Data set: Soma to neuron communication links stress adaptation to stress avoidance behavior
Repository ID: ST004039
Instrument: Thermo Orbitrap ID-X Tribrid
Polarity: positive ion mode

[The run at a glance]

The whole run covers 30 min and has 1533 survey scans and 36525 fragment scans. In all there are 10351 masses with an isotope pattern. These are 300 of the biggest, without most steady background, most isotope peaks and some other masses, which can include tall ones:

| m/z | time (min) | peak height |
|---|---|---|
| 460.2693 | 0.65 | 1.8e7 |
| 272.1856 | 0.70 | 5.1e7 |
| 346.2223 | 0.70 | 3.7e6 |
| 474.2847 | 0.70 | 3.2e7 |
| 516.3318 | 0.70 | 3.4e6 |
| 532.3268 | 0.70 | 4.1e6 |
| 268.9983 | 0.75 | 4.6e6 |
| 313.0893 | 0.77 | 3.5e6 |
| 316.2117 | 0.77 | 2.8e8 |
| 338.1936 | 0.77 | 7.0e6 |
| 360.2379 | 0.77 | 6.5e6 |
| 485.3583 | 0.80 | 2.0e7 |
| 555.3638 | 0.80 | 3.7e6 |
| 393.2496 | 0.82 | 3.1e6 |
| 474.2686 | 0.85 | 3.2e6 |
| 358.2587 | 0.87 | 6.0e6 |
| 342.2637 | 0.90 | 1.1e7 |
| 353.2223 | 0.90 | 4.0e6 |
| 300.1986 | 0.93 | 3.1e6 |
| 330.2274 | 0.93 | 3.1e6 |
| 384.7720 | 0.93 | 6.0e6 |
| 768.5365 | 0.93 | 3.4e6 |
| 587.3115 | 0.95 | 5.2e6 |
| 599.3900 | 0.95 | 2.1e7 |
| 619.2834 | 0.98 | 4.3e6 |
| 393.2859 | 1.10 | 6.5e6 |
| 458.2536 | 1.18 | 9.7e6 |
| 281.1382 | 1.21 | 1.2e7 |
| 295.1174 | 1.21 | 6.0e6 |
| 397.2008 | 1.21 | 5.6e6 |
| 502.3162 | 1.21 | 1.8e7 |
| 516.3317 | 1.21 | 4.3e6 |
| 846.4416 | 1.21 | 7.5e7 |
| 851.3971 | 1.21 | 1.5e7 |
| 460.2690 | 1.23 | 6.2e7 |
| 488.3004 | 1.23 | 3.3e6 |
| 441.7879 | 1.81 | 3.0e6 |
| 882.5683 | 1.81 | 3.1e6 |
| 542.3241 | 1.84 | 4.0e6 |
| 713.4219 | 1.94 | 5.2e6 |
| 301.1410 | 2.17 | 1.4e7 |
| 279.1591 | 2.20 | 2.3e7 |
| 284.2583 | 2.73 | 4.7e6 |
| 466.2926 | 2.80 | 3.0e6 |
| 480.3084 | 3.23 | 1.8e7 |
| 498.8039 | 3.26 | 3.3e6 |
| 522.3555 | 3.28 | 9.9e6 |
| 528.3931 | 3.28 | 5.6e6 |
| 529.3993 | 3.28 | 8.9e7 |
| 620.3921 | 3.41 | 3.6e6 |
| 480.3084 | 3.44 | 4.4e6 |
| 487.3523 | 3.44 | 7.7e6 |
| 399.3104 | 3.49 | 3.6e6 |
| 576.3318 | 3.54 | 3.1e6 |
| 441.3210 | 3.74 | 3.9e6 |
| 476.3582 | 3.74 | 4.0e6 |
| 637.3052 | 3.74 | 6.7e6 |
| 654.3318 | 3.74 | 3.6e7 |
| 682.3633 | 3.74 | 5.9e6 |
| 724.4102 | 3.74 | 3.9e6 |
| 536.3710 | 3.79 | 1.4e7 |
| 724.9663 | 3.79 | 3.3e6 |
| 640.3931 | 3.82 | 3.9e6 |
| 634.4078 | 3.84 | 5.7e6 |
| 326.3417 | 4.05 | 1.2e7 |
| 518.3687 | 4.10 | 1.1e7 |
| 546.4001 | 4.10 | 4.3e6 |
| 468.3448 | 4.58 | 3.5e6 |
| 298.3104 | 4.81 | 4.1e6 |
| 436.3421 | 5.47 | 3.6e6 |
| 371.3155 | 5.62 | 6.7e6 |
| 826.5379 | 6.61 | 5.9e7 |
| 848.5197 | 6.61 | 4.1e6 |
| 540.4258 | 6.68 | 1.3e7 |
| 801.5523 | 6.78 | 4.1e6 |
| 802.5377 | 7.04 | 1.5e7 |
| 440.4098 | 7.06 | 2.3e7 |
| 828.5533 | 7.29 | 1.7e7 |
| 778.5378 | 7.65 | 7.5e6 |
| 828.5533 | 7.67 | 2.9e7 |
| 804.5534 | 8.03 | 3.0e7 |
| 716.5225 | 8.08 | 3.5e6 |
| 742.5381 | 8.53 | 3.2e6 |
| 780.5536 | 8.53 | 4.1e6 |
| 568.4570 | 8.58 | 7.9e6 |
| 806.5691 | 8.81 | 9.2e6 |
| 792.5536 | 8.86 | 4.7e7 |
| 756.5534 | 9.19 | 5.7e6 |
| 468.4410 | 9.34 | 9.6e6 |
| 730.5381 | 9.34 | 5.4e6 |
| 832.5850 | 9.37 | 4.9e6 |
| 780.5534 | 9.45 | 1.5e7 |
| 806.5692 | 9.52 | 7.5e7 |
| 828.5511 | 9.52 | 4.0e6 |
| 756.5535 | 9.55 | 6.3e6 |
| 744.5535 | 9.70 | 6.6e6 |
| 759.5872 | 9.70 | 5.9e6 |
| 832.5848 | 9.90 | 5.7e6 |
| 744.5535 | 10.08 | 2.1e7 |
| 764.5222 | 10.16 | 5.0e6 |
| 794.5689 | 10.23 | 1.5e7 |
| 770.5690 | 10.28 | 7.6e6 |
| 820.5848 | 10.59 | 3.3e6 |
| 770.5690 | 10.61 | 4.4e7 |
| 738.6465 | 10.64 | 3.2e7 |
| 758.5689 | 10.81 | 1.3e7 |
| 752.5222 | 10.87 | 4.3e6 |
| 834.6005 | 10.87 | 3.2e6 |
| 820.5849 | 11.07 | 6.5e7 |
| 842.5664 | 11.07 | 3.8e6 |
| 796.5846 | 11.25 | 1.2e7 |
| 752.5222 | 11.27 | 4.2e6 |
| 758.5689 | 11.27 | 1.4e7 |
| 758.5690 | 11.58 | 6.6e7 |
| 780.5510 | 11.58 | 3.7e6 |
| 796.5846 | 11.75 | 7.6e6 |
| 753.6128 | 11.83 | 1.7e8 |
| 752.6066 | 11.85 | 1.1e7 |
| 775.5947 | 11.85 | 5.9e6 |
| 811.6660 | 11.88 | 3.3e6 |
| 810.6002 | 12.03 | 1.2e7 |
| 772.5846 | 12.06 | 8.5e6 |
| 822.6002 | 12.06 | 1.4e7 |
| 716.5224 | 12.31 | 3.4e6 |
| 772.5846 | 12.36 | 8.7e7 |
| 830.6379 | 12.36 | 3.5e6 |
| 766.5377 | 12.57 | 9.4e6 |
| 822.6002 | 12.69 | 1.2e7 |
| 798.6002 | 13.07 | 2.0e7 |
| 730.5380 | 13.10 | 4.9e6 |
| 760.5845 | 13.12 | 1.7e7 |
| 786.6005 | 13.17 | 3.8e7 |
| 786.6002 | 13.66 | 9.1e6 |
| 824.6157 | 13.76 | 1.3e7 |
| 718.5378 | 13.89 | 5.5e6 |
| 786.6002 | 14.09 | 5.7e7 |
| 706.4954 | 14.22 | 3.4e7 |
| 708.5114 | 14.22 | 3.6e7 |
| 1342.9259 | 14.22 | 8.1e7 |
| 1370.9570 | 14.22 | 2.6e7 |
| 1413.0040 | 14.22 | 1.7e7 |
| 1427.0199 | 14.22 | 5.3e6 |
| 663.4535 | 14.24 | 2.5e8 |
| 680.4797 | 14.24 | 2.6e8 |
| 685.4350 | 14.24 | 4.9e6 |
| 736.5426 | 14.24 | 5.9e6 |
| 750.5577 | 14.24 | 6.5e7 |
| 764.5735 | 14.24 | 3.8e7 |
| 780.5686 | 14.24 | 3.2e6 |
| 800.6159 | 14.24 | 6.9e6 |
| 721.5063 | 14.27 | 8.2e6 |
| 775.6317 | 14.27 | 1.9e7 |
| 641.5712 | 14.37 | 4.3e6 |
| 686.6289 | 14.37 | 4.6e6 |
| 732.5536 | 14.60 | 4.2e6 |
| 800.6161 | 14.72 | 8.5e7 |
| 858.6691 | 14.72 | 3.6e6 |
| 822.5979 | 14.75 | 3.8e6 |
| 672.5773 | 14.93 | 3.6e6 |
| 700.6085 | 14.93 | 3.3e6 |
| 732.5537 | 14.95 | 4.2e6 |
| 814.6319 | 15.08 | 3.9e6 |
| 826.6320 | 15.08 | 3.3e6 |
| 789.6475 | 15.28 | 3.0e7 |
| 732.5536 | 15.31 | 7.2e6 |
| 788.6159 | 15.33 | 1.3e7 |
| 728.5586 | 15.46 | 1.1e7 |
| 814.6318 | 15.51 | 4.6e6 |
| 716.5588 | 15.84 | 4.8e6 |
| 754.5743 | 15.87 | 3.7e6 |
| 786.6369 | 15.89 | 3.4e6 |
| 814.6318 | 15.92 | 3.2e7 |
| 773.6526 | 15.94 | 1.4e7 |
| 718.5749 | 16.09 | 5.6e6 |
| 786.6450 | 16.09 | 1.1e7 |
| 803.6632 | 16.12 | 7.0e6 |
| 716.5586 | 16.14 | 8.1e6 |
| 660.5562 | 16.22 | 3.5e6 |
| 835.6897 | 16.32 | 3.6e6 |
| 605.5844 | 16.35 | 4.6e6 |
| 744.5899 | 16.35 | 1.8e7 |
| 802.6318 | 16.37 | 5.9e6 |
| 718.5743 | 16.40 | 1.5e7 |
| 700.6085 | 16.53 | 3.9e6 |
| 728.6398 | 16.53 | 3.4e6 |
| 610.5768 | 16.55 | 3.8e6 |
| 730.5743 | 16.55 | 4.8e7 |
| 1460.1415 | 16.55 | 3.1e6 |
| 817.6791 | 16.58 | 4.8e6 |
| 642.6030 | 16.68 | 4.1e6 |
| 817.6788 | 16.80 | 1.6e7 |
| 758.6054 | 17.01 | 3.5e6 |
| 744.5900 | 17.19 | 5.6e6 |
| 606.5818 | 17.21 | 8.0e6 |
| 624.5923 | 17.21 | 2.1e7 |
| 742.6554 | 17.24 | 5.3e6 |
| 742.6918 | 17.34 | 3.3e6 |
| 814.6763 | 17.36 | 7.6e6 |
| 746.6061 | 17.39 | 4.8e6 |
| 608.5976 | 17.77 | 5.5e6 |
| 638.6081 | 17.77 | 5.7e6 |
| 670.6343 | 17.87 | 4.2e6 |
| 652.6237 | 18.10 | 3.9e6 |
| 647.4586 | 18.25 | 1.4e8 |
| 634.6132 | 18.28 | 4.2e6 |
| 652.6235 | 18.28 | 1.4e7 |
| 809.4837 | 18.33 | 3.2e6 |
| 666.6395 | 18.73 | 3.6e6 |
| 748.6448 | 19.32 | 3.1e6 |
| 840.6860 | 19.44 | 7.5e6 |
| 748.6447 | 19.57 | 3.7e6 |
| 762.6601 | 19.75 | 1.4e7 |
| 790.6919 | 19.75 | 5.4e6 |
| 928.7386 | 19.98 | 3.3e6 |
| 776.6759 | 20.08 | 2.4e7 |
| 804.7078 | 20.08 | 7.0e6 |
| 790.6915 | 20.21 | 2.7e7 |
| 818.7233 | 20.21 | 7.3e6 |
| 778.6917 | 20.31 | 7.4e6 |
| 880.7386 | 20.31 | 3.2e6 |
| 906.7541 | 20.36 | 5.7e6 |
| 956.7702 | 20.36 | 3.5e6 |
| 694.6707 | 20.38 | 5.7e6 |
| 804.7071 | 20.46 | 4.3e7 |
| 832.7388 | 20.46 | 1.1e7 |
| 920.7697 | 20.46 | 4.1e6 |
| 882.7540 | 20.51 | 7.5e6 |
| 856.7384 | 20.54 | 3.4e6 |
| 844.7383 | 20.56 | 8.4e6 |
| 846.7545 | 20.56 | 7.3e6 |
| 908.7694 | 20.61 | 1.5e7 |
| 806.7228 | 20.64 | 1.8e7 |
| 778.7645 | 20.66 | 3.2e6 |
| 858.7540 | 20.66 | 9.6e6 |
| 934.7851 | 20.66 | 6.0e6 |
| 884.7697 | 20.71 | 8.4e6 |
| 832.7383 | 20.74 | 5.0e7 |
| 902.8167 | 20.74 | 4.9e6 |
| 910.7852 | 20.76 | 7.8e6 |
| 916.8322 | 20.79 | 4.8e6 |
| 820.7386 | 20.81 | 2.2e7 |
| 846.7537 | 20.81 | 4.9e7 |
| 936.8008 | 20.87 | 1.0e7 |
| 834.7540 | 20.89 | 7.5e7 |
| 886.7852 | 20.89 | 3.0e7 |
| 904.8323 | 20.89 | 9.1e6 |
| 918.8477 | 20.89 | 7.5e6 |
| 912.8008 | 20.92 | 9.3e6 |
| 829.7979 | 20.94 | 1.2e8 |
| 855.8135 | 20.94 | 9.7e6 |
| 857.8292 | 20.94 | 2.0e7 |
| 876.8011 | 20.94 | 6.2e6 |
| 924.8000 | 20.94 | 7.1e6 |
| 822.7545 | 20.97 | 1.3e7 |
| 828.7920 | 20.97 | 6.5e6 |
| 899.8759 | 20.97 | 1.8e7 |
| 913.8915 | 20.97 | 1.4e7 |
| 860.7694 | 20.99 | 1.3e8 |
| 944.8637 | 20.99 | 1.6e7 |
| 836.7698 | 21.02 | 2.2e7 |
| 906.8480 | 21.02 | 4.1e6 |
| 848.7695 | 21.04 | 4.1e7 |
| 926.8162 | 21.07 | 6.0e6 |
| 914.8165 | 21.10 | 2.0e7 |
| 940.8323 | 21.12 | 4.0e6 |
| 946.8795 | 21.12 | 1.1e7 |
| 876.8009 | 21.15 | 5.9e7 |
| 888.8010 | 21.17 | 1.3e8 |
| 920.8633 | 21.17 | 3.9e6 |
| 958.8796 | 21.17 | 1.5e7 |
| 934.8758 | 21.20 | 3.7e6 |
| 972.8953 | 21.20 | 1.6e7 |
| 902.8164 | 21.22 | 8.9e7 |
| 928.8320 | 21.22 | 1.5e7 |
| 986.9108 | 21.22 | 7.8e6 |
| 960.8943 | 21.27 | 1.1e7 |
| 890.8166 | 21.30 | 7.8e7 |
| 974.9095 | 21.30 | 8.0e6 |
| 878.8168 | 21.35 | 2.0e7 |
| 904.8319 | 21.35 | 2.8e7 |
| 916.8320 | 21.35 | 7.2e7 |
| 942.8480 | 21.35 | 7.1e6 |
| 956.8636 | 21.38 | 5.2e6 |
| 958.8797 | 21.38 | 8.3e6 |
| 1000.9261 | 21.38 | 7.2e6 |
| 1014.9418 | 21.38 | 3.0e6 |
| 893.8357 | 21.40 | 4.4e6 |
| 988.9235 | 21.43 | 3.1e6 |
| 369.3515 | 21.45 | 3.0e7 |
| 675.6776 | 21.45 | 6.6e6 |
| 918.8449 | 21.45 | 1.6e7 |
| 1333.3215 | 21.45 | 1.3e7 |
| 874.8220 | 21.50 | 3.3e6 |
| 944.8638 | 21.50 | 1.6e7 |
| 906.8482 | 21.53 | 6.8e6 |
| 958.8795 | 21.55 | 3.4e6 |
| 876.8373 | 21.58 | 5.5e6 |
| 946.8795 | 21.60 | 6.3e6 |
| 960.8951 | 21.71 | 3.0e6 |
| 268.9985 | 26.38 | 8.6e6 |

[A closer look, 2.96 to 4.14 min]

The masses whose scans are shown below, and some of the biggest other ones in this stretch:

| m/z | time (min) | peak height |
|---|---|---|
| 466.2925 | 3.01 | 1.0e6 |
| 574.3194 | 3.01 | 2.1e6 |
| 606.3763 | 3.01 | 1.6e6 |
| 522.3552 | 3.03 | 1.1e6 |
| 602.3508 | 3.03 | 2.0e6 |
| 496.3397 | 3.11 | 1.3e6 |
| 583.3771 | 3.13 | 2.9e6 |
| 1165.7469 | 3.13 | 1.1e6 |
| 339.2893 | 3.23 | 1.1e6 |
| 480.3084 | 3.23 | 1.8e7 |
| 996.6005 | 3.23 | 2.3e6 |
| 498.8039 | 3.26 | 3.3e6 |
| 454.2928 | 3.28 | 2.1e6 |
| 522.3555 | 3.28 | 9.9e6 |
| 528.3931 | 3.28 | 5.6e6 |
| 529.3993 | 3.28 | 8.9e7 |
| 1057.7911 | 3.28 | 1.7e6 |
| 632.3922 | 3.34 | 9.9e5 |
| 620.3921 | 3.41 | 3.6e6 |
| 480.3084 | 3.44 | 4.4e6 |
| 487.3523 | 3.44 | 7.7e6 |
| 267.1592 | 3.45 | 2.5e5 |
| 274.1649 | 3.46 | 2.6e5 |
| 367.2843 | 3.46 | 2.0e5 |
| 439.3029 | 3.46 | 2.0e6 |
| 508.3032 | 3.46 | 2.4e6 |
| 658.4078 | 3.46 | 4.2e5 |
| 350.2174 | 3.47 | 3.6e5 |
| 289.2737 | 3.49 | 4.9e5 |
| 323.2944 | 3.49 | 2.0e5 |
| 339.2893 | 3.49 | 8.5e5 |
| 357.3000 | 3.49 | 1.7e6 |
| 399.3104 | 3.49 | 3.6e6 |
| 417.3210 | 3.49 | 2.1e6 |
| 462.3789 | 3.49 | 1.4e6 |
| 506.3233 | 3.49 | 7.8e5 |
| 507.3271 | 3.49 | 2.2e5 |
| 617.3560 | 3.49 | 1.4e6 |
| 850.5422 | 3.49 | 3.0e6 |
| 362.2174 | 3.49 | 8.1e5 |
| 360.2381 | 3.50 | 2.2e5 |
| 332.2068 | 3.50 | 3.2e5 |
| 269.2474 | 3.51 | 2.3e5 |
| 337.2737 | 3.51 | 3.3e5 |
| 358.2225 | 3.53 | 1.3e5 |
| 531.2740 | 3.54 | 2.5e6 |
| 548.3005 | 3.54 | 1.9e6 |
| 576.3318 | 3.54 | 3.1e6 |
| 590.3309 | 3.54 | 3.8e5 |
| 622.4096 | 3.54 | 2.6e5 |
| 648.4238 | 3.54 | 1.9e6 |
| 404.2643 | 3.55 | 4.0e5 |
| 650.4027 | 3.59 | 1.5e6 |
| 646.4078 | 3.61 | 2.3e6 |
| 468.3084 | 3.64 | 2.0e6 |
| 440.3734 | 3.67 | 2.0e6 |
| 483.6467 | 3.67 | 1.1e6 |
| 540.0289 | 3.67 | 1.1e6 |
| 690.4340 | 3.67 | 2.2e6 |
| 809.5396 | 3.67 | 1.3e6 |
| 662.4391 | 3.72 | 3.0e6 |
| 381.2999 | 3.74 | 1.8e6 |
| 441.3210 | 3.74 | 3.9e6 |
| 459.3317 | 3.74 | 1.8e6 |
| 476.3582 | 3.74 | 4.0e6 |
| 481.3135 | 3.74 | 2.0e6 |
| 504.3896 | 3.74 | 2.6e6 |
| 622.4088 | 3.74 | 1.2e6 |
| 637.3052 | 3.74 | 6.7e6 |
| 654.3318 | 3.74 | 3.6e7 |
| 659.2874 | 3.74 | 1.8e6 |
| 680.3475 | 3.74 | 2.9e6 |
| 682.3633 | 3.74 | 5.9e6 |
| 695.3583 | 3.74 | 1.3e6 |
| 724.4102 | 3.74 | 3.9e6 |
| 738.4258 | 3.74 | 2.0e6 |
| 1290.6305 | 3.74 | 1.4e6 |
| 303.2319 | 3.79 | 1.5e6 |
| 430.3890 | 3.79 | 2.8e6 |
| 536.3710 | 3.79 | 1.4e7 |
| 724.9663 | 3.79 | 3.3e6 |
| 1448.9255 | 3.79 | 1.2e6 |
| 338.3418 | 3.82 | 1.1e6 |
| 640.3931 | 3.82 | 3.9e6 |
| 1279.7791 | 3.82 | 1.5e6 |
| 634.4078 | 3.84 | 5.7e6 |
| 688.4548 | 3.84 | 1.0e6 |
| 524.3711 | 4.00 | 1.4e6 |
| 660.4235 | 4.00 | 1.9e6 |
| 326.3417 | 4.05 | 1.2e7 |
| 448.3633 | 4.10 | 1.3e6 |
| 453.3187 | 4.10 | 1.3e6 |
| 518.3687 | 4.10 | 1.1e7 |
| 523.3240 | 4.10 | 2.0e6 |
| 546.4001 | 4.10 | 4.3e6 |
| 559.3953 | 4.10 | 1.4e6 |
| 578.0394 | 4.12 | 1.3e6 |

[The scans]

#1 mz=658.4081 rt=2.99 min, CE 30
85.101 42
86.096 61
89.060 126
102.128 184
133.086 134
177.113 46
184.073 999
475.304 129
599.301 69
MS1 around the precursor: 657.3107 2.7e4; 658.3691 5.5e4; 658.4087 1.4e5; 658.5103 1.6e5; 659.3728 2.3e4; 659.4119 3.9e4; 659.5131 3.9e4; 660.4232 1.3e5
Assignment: Tentatively the lipid PS O-28:4 (C34H60NO9P, [M+H]+). (p = 0.55) The spectrum may be mixed.
Fragment ions:
  85.101 C6H13+
  86.096 C5H12N+
  102.128 C6H16N+
  184.073 C5H15NO4P+

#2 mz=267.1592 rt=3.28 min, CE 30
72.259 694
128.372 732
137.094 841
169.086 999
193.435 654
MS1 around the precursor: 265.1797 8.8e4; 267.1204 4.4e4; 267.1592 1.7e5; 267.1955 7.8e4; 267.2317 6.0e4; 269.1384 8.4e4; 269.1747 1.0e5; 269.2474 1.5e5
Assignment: The ion is C15H23O4+. A better scan would help confirm this. Some main peaks are unassigned, so the spectrum may be mixed. The spectrum may be mixed.

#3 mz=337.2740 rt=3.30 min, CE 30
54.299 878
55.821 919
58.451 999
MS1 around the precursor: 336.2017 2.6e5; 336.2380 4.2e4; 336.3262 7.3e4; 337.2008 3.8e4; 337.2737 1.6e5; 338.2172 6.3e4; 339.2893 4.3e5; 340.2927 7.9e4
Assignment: Best ion formula, uncertain: C21H37O3+. A better scan would help confirm this. Some main peaks are unassigned, so the spectrum may be mixed.

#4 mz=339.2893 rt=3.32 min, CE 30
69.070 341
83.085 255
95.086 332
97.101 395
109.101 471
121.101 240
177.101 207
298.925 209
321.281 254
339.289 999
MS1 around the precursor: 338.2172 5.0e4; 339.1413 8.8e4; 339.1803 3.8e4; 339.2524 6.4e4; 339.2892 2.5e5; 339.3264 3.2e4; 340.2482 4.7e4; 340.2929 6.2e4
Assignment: The ion is C21H39O3+. May be an in-source fragment. (p = 1.00).
Fragment ions:
  69.070 C5H9+
  83.085 C6H11+
  95.086 C7H11+
  97.101 C7H13+
  109.101 C8H13+
  121.101 C9H13+
  339.289 precursor

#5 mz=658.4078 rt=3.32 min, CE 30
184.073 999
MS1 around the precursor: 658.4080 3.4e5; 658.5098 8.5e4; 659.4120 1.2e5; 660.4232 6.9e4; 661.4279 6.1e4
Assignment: Tentatively the lipid PS O-28:4 (C34H60NO9P, [M+H]+). (p = 0.57).
Fragment ions:
  184.073 C5H15NO4P+

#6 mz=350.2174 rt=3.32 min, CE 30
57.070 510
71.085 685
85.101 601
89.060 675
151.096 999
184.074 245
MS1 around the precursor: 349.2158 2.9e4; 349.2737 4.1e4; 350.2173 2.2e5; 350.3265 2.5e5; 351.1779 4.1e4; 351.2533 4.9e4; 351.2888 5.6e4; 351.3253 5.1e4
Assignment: Best ion formula, uncertain: C16H32NO7+. (p = 0.62) The spectrum may be mixed.
Fragment ions:
  57.070 C4H9+
  71.085 C5H11+
  85.101 C6H13+
  89.060 C4H9O2+
  151.096 C6H15O4+

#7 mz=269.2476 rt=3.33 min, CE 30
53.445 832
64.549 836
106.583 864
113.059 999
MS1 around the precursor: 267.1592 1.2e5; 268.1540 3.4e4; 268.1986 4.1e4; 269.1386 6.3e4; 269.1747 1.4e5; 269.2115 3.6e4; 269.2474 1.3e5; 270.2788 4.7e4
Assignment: Best ion formula, uncertain: C17H33O2+. A better scan would help confirm this. Some main peaks are unassigned, so the spectrum may be mixed. The spectrum may be mixed.

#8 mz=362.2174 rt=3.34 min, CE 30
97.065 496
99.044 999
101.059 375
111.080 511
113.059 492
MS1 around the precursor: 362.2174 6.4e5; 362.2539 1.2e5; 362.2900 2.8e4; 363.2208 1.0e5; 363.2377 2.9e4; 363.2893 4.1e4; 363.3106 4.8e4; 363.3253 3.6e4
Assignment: The ion is C17H32NO7+. (p = 0.97).
Fragment ions:
  97.065 C6H9O+
  99.044 C5H7O2+
  101.059 C5H9O2+
  111.080 C7H11O+
  113.059 C6H9O2+

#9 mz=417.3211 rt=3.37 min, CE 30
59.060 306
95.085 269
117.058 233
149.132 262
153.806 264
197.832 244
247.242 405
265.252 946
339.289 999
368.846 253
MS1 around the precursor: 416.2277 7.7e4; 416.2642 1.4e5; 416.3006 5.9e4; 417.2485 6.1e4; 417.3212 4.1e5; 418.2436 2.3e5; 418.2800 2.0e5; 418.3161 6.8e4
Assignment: C23H45O6+; most likely C23H44O6 as [M+H]+. No structure assigned. This ion alone may not settle the call. (p = 0.92).
Fragment ions:
  95.085 C7H11+
  149.132 C11H17+
  265.252 C18H33O+
  339.289 C21H39O3+ (C2H6O3 lost)

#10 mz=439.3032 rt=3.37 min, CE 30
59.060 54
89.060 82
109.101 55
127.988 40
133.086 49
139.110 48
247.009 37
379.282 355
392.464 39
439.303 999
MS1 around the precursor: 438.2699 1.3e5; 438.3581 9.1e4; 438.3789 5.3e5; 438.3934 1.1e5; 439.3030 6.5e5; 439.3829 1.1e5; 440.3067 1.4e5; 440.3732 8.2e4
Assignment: Appears at about the same time as scan 9, and together they fit one molecule, C23H44O6, as [M+H]+ there and [M+Na]+ here. So this ion is probably C23H44NaO6+.
Fragment ions:
  109.101 C8H13+
  379.282 C21H40NaO4+ (C2H4O2 lost)
  439.303 precursor

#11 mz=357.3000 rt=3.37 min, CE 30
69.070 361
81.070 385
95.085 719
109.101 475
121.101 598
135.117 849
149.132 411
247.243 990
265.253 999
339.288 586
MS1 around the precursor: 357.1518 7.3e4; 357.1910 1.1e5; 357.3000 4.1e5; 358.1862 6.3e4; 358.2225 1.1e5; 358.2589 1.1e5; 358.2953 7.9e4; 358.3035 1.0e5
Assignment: C21H41O4+; most likely C21H40O4 as [M+H]+. No structure assigned. (p = 0.96). Class: Glycerolipids.
Fragment ions:
  69.070 C5H9+
  81.070 C6H9+
  95.085 C7H11+
  109.101 C8H13+
  121.101 C9H13+
  135.117 C10H15+
  149.132 C11H17+
  265.253 C18H33O+ (C3H8O3 lost)
  339.288 C21H39O3+ (H2O lost)

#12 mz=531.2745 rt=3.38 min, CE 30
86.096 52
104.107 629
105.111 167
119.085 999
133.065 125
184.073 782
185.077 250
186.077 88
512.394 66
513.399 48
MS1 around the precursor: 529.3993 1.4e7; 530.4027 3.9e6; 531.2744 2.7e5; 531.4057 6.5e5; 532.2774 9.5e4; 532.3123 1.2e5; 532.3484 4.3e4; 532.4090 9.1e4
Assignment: Low-mass fragments fit 119.085 C9H11+, 104.107 C5H14NO+, 86.096 C5H12N+. Possible markers: 104.107 (choline). No formula scored well. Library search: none. The spectrum may be mixed.

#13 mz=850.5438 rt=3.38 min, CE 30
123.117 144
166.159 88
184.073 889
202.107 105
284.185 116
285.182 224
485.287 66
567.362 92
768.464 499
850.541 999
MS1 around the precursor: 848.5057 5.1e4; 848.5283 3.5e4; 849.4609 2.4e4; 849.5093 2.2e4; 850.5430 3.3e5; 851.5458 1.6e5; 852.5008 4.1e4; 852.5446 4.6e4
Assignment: Low-mass fragments fit 166.159 C11H20N+, 123.117 C9H15+. No formula scored well. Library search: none.

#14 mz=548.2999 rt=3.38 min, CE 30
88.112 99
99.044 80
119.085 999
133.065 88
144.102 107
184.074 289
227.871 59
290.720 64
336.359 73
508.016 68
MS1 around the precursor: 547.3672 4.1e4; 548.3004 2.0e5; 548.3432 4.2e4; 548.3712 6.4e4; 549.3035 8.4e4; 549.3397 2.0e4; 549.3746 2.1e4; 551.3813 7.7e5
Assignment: Low-mass fragments fit 144.102 C7H14NO2+, 119.085 C9H11+, 99.044 C5H7O2+, 88.112 C5H14N+. No formula scored well. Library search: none.

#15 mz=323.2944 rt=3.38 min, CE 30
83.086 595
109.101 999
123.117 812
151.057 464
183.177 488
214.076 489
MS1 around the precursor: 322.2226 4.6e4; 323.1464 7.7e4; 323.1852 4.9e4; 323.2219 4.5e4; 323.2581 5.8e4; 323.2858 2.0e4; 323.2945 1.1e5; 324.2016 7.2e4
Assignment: Best ion formula, uncertain: C21H39O2+. (p = 0.65) The spectrum may be mixed.
Ranked candidates for C21H38O2 [M+H]+:
  COC(=O)CC1CCCC2(C)C(C(C)CCCC(C)C)CCC12 0.10
  other 0.90
Fragment ions:
  83.086 C6H11+
  109.101 C8H13+
  123.117 C9H15+

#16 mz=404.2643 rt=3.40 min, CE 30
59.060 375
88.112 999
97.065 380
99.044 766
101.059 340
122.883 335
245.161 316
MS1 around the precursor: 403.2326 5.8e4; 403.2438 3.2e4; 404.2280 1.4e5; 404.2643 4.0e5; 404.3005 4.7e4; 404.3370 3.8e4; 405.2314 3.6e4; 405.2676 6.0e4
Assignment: Best ion formula, uncertain: C20H38NO7+. A better scan would help confirm this. (p = 0.89).
Fragment ions:
  88.112 C5H14N+
  97.065 C6H9O+
  99.044 C5H7O2+
  101.059 C5H9O2+

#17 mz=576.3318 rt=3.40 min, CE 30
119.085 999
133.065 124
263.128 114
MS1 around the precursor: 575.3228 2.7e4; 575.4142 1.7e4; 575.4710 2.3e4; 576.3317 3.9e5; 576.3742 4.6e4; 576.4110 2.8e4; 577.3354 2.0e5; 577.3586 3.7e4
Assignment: Candidate ion formulas, none certain: C35H46NO6+ 0.81. Assuming C35H46NO6+: fragment formulas: 263.128 C15H19O4+, 133.065 C9H9O+, 119.085 C9H11+. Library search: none.

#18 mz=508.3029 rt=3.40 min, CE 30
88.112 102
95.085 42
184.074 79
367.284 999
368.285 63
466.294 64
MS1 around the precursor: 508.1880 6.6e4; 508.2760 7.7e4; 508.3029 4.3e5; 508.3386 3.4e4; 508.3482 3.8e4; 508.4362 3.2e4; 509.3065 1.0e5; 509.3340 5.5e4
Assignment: The ion is C24H47NO8P+. (p = 1.00). Class: Glycerophospholipids.
Fragment ions:
  88.112 C5H14N+
  95.085 C7H11+
  184.074 C5H15NO4P+
  367.284 C22H39O4+
  466.294 C22H45NO7P+ (C2H2O lost)

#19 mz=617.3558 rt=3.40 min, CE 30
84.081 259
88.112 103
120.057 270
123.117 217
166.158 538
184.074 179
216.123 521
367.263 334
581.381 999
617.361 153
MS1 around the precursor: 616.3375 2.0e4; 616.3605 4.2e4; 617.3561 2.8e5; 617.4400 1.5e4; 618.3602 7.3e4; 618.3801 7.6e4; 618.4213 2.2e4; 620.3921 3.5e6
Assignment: Low-mass fragments fit 166.158 C11H20N+, 123.117 C9H15+, 88.112 C5H14N+, 84.081 C5H10N+. Possible markers: 84.081 (lysine or pipecolate immonium). No formula scored well. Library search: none.

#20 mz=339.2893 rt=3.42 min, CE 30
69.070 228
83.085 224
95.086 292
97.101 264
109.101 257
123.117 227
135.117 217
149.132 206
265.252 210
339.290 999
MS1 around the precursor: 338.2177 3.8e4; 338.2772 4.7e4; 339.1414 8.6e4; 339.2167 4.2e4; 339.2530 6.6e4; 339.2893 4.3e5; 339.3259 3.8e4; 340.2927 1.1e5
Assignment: The ion is C21H39O3+. May be an in-source fragment. (p = 1.00).
Fragment ions:
  69.070 C5H9+
  83.085 C6H11+
  95.086 C7H11+
  97.101 C7H13+
  109.101 C8H13+
  123.117 C9H15+
  135.117 C10H15+
  149.132 C11H17+
  265.252 C18H33O+ (C3H6O2 lost)
  339.290 precursor

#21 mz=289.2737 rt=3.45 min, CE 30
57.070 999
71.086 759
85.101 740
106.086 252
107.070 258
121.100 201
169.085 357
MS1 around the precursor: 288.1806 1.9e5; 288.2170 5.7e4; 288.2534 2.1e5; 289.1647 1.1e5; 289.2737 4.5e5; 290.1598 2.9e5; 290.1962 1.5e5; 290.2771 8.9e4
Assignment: C17H37O3+; most likely C17H36O3 as [M+H]+. No structure assigned. (p = 0.93). Class: Organooxygen compounds.
Ranked candidates for C17H36O3 [M+H]+:
  2-(2-tridecoxyethoxy)ethanol, CCCCCCCCCCCCCOCCOCCO 0.27
  other 0.73
Fragment ions:
  57.070 C4H9+
  71.086 C5H11+
  85.101 C6H13+
  107.070 C4H11O3+
  121.100 C9H13+

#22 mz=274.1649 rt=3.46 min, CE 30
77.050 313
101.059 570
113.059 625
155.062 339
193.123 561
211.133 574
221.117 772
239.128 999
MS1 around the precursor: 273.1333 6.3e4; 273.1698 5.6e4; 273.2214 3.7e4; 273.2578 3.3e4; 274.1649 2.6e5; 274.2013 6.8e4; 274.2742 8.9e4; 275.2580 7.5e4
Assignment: C13H24NO5+; most likely C13H20O5 as [M+NH4]+. No structure assigned. (p = 0.94).
Fragment ions:
  101.059 C5H9O2+
  113.059 C6H9O2+
  211.133 C12H19O3+ (CH5NO2 lost)
  221.117 C13H17O3+ (2 H2O + NH3 lost)
  239.128 C13H19O4+ (H2O + NH3 lost)

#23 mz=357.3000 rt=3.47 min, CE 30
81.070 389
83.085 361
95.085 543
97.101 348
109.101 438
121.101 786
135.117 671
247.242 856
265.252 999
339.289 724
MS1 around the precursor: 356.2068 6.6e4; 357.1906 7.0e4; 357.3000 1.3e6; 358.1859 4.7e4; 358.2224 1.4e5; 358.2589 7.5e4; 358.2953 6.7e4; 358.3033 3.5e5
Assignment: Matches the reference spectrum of MG 18:1: C21H40O4, ion [M+H]+.
Fragment ions:
  81.070 C6H9+
  83.085 C6H11+
  95.085 C7H11+
  97.101 C7H13+
  109.101 C8H13+
  121.101 C9H13+
  135.117 C10H15+
  247.242 C18H31+
  265.252 C18H33O+ (C3H8O3 lost)
  339.289 C21H39O3+ (H2O lost)

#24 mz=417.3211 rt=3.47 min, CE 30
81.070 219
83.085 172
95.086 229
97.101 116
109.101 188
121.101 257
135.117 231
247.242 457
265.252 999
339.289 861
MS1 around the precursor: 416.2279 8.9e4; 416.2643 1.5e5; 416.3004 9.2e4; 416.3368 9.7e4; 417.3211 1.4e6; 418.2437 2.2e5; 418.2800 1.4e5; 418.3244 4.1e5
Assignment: C23H45O6+; most likely C23H44O6 as [M+H]+. No structure assigned. (p = 0.99).
Fragment ions:
  81.070 C6H9+
  83.085 C6H11+
  95.086 C7H11+
  97.101 C7H13+
  109.101 C8H13+
  121.101 C9H13+
  135.117 C10H15+
  265.252 C18H33O+
  339.289 C21H39O3+ (C2H6O3 lost)

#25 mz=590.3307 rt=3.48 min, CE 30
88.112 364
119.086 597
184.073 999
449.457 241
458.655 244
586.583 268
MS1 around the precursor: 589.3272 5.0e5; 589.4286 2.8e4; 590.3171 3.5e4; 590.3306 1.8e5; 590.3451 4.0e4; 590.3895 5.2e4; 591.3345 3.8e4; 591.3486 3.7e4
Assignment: Low-mass fragments fit 119.086 C9H11+, 88.112 C5H14N+. Candidate ion formulas, none certain: C25H53NO12P+ 0.17. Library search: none.

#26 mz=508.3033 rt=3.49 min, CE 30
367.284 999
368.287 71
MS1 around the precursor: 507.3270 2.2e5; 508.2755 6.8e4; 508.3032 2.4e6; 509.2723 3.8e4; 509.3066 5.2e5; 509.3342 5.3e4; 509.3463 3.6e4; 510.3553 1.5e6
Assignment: The ion is C24H47NO8P+. (p = 1.00).
Fragment ions:
  367.284 C22H39O4+

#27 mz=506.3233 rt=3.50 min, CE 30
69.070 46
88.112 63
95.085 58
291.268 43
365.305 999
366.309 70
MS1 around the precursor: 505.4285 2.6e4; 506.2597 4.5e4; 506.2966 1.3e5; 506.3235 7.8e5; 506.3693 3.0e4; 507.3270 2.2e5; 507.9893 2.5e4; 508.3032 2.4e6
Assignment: Fragments are those of a lysophosphatidylethanolamine. Mass fits LPE 20:2, C25H48NO7P, as [M+H]+.
Fragment ions:
  69.070 C5H9+
  88.112 C5H14N+
  95.085 C7H11+
  291.268 C20H35O+
  365.305 C23H41O3+

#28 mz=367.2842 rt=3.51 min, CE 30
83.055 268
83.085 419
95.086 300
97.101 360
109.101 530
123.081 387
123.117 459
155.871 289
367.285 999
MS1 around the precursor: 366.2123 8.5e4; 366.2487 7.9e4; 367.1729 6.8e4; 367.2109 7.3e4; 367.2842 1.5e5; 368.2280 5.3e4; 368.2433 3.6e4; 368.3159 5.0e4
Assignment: Elutes with scan 26, whose fragments include this mass, so it may be a piece broken off in the ion source. Going by this scan only: The ion is C22H39O4+. (p = 0.94).
Ranked candidates for C22H38O4 [M+H]+:
  Plakortide N, CCC=CC(CC)CC(=CC1(CC)CC(CC)C(CC(=O)O)OO1)CC 0.14
  3-(17-hydroxyheptadecyl)-4-methylfuran-2,5-dione, CC1=C(CCCCCCCCCCCCCCCCCO)C(=O)OC1=O 0.06
  other 0.80
Fragment ions:
  83.085 C6H11+
  95.086 C7H11+
  97.101 C7H13+
  109.101 C8H13+
  123.081 C8H11O+
  123.117 C9H15+
  367.285 precursor

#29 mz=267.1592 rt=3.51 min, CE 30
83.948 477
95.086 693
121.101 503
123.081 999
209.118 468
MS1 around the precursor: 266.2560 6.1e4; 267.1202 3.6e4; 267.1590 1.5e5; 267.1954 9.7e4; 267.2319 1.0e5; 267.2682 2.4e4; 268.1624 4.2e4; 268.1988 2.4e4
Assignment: The ion is C15H23O4+. (p = 0.98).
Fragment ions:
  95.086 C7H11+
  121.101 C9H13+
  123.081 C8H11O+

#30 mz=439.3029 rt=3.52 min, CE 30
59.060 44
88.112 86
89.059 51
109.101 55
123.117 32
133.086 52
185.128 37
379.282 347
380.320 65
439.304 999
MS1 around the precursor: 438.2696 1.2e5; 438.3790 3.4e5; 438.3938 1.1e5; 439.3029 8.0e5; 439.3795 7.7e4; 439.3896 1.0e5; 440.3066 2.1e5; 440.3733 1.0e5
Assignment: Elutes with scan 9, and together they fit one molecule, C23H44O6, as [M+H]+ there and [M+Na]+ here. So this ion is probably C23H44NaO6+.
Fragment ions:
  109.101 C8H13+
  123.117 C9H15+
  379.282 C21H40NaO4+ (C2H4O2 lost)
  439.304 precursor

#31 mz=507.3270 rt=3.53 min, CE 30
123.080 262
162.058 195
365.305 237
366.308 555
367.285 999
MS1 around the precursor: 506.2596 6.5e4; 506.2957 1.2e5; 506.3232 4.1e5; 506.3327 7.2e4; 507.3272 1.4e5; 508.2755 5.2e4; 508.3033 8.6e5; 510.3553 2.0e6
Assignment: The ion is C25H49NO7P+. (p = 0.96) Class: Glycerophospholipids. What was isolated is the M+1 isotope of that ion.

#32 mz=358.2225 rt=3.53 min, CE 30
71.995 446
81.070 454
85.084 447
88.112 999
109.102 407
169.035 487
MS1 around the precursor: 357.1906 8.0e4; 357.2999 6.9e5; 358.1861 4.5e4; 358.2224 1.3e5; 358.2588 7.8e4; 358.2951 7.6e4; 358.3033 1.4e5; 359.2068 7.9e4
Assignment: Best ion formula, uncertain: C18H32NO6+. A better scan would help confirm this. The spectrum may be mixed.

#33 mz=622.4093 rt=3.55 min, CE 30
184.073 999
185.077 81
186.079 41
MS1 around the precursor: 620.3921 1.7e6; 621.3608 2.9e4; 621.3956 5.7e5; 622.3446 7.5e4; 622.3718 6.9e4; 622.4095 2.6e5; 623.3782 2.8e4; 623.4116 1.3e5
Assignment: C31H61NO9P+; most likely C31H61NO9P as [M]+. No structure assigned. (p = 0.91). Class: Glycerophospholipids.
Fragment ions:
  184.073 C5H15NO4P+

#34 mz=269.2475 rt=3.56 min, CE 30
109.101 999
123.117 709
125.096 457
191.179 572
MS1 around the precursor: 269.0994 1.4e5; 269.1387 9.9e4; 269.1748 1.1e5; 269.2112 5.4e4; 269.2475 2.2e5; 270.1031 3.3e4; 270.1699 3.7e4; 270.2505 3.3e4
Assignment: The ion is C17H33O2+. (p = 0.98).
Fragment ions:
  109.101 C8H13+
  123.117 C9H15+
  125.096 C8H13O+
  191.179 C14H23+

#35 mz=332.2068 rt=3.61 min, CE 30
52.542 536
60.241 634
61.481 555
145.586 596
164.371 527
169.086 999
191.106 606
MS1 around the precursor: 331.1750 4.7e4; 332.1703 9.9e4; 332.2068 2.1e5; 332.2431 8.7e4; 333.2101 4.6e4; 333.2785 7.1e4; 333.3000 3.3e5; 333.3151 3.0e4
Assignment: Best ion formula, uncertain: C16H30NO6+. A better scan would help confirm this. Some main peaks are unassigned, so the spectrum may be mixed.

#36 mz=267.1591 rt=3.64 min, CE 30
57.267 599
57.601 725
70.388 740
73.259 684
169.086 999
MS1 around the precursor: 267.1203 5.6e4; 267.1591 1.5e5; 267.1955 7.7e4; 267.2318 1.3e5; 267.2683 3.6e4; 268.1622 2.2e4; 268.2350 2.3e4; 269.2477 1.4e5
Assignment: The ion is C15H23O4+. A better scan would help confirm this. Some main peaks are unassigned, so the spectrum may be mixed. The spectrum may be mixed.

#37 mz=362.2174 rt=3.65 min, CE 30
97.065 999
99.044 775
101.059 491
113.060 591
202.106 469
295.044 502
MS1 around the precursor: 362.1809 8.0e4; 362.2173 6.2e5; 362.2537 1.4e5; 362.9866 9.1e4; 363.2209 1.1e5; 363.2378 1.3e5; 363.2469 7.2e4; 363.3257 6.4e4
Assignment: The ion is C17H32NO7+. (p = 0.97).
Fragment ions:
  97.065 C6H9O+
  99.044 C5H7O2+
  101.059 C5H9O2+
  113.060 C6H9O2+
  202.106 C9H16NO4+

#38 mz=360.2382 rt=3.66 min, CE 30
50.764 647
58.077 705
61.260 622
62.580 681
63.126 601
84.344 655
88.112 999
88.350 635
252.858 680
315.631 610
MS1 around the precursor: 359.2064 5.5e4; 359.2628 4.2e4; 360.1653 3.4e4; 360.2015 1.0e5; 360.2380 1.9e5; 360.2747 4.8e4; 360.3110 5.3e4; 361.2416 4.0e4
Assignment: Best ion formula, uncertain: C18H34NO6+. A better scan would help confirm this. Some main peaks are unassigned, so the spectrum may be mixed. The spectrum may be mixed.

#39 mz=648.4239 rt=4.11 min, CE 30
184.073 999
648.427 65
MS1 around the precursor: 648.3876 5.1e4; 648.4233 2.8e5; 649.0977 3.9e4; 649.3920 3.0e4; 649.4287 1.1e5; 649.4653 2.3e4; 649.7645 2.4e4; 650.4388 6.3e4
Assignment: Tentatively the lipid PS 27:0 (C33H64NO10P, [M+H-H2O]+). (p = 0.68).
Fragment ions:
  184.073 C5H15NO4P+
  648.427 precursor

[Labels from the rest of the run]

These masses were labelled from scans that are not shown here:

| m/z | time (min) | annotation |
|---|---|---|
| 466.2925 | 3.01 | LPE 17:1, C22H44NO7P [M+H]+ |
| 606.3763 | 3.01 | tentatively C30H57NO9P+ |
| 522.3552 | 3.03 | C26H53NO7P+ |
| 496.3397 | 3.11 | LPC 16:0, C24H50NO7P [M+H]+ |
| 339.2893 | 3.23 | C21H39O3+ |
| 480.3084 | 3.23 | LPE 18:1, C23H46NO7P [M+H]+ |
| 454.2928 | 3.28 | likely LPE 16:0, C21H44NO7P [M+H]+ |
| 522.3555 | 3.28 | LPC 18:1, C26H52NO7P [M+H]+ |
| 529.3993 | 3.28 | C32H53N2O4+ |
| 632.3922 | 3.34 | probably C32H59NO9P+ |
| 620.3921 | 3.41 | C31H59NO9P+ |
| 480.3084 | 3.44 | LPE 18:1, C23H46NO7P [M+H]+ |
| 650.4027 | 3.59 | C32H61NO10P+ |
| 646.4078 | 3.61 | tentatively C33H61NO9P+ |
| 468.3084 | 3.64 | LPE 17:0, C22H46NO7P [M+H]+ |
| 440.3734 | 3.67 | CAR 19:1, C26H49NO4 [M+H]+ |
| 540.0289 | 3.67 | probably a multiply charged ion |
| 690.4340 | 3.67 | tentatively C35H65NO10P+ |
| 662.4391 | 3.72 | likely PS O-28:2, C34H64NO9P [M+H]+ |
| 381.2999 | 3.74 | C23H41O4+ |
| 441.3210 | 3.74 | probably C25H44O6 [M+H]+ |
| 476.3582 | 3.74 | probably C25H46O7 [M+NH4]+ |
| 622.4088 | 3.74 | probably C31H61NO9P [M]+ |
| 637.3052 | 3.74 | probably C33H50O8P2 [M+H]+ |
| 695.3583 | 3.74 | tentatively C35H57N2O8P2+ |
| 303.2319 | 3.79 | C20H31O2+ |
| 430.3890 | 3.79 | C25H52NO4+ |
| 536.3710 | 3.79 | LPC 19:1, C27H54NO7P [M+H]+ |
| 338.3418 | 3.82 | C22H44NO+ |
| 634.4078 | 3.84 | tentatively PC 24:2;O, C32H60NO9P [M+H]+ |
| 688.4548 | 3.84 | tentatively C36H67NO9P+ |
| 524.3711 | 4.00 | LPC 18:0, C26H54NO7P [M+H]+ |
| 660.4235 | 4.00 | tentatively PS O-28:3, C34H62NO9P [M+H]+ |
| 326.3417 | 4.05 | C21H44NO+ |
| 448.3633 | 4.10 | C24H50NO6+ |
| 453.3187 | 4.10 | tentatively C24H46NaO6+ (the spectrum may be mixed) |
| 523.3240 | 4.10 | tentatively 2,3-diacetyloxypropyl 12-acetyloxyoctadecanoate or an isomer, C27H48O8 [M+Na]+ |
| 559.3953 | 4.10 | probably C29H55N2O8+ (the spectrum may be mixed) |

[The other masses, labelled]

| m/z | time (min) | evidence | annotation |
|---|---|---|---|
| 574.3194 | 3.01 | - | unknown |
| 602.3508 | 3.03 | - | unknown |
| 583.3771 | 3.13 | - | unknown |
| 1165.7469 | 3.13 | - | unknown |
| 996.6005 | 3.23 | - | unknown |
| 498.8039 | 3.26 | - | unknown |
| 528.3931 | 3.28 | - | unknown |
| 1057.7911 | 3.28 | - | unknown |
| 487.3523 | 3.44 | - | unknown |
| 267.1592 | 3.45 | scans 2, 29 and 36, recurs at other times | probably C15H23O4+ (the spectrum may be mixed) (perhaps background, or a peak's tail) |
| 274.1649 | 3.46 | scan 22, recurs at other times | probably C13H20O5 [M+NH4]+ (perhaps background, or a peak's tail) |
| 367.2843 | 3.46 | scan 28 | C22H39O4+ |
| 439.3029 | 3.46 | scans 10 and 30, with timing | probably [M+Na]+ of the molecule that gives 417.3210 (C23H44O6) |
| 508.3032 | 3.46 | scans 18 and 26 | C24H47NO8P+ |
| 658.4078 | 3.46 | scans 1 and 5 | tentatively PS O-28:4, C34H60NO9P [M+H]+ (the spectrum may be mixed) |
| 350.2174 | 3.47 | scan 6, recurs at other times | tentatively C16H32NO7+ (the spectrum may be mixed) (perhaps background, or a peak's tail) |
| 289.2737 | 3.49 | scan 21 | probably C17H36O3 [M+H]+ |
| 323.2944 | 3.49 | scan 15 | tentatively C21H39O2+ (the spectrum may be mixed) |
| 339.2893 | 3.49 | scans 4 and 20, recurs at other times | C21H39O3+ (perhaps background, or a peak's tail) |
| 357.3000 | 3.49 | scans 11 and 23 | putatively MG 18:1, C21H40O4 [M+H]+ |
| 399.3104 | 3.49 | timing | probably [M+H-H2O]+ of the molecule that gives 417.3210 (C23H44O6) |
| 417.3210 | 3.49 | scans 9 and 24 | probably C23H44O6 [M+H]+ |
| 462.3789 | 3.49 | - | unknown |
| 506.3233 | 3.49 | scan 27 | LPE 20:2, C25H48NO7P [M+H]+ |
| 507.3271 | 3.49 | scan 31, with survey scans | probably an isotope peak of 506.3233 |
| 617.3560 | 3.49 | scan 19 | unknown |
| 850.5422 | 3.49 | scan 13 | unknown |
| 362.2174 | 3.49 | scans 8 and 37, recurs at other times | C17H32NO7+ (perhaps background, or a peak's tail) |
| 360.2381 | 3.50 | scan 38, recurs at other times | tentatively C18H34NO6+ (the spectrum may be mixed) (perhaps background, or a peak's tail) |
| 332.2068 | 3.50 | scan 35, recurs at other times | tentatively C16H30NO6+ (the spectrum may be mixed) (perhaps background, or a peak's tail) |
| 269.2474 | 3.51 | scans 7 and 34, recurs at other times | tentatively C17H33O2+ (the spectrum may be mixed) (perhaps background, or a peak's tail) |
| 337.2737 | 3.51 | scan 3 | tentatively C21H37O3+ (the spectrum may be mixed) |
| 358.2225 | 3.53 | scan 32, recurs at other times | tentatively C18H32NO6+ (the spectrum may be mixed) (perhaps background, or a peak's tail) |
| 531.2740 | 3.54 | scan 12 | unknown |
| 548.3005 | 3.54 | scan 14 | unknown |
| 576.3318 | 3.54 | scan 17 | unknown |
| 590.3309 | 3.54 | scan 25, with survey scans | probably an isotope peak of 589.3272 |
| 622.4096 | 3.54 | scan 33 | probably C31H61NO9P [M]+ |
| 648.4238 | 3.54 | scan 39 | tentatively PS 27:0, C33H64NO10P [M+H-H2O]+ |
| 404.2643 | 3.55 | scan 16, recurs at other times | tentatively C20H38NO7+ (perhaps background, or a peak's tail) |
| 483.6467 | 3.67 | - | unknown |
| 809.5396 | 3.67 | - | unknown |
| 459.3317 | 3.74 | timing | probably [M+H]+ of the molecule that gives 476.3582 (C25H46O7) |
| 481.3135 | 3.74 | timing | probably [M+Na]+ of the molecule that gives 476.3582 (C25H46O7) |
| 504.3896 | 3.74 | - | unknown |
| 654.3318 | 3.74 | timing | probably [M+NH4]+ of the molecule that gives 637.3052 (C33H50O8P2) |
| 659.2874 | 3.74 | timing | probably [M+Na]+ of the molecule that gives 637.3052 (C33H50O8P2) |
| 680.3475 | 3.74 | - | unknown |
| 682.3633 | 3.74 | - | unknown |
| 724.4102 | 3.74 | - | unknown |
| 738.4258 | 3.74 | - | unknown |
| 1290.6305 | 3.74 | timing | probably [2M+NH4]+ of the molecule that gives 637.3052 (C33H50O8P2) |
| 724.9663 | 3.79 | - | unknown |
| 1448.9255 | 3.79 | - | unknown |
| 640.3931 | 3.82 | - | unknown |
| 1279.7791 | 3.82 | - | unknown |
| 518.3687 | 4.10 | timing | probably [M+NH4]+ of the molecule that gives 523.3240 (C27H48O8) |
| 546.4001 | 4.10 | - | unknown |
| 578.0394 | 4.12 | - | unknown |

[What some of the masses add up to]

- At 3.49 min, 3 masses probably come from one molecule, C23H44O6: 417.3210 [M+H]+, 439.3029 [M+Na]+ and 399.3104 [M+H-H2O]+.
- At 3.74 min, 4 masses probably come from one molecule, C33H50O8P2: 637.3052 [M+H]+, 659.2874 [M+Na]+, 654.3318 [M+NH4]+ and 1290.6305 [2M+NH4]+.
- At 3.74 min, 3 masses probably come from one molecule, C25H46O7: 476.3582 [M+NH4]+, 459.3317 [M+H]+ and 481.3135 [M+Na]+.
- At 4.10 min, 2 masses probably come from one molecule, tentatively 2,3-diacetyloxypropyl 12-acetyloxyoctadecanoate or an isomer (C27H48O8): 523.3240 [M+Na]+ and 518.3687 [M+NH4]+.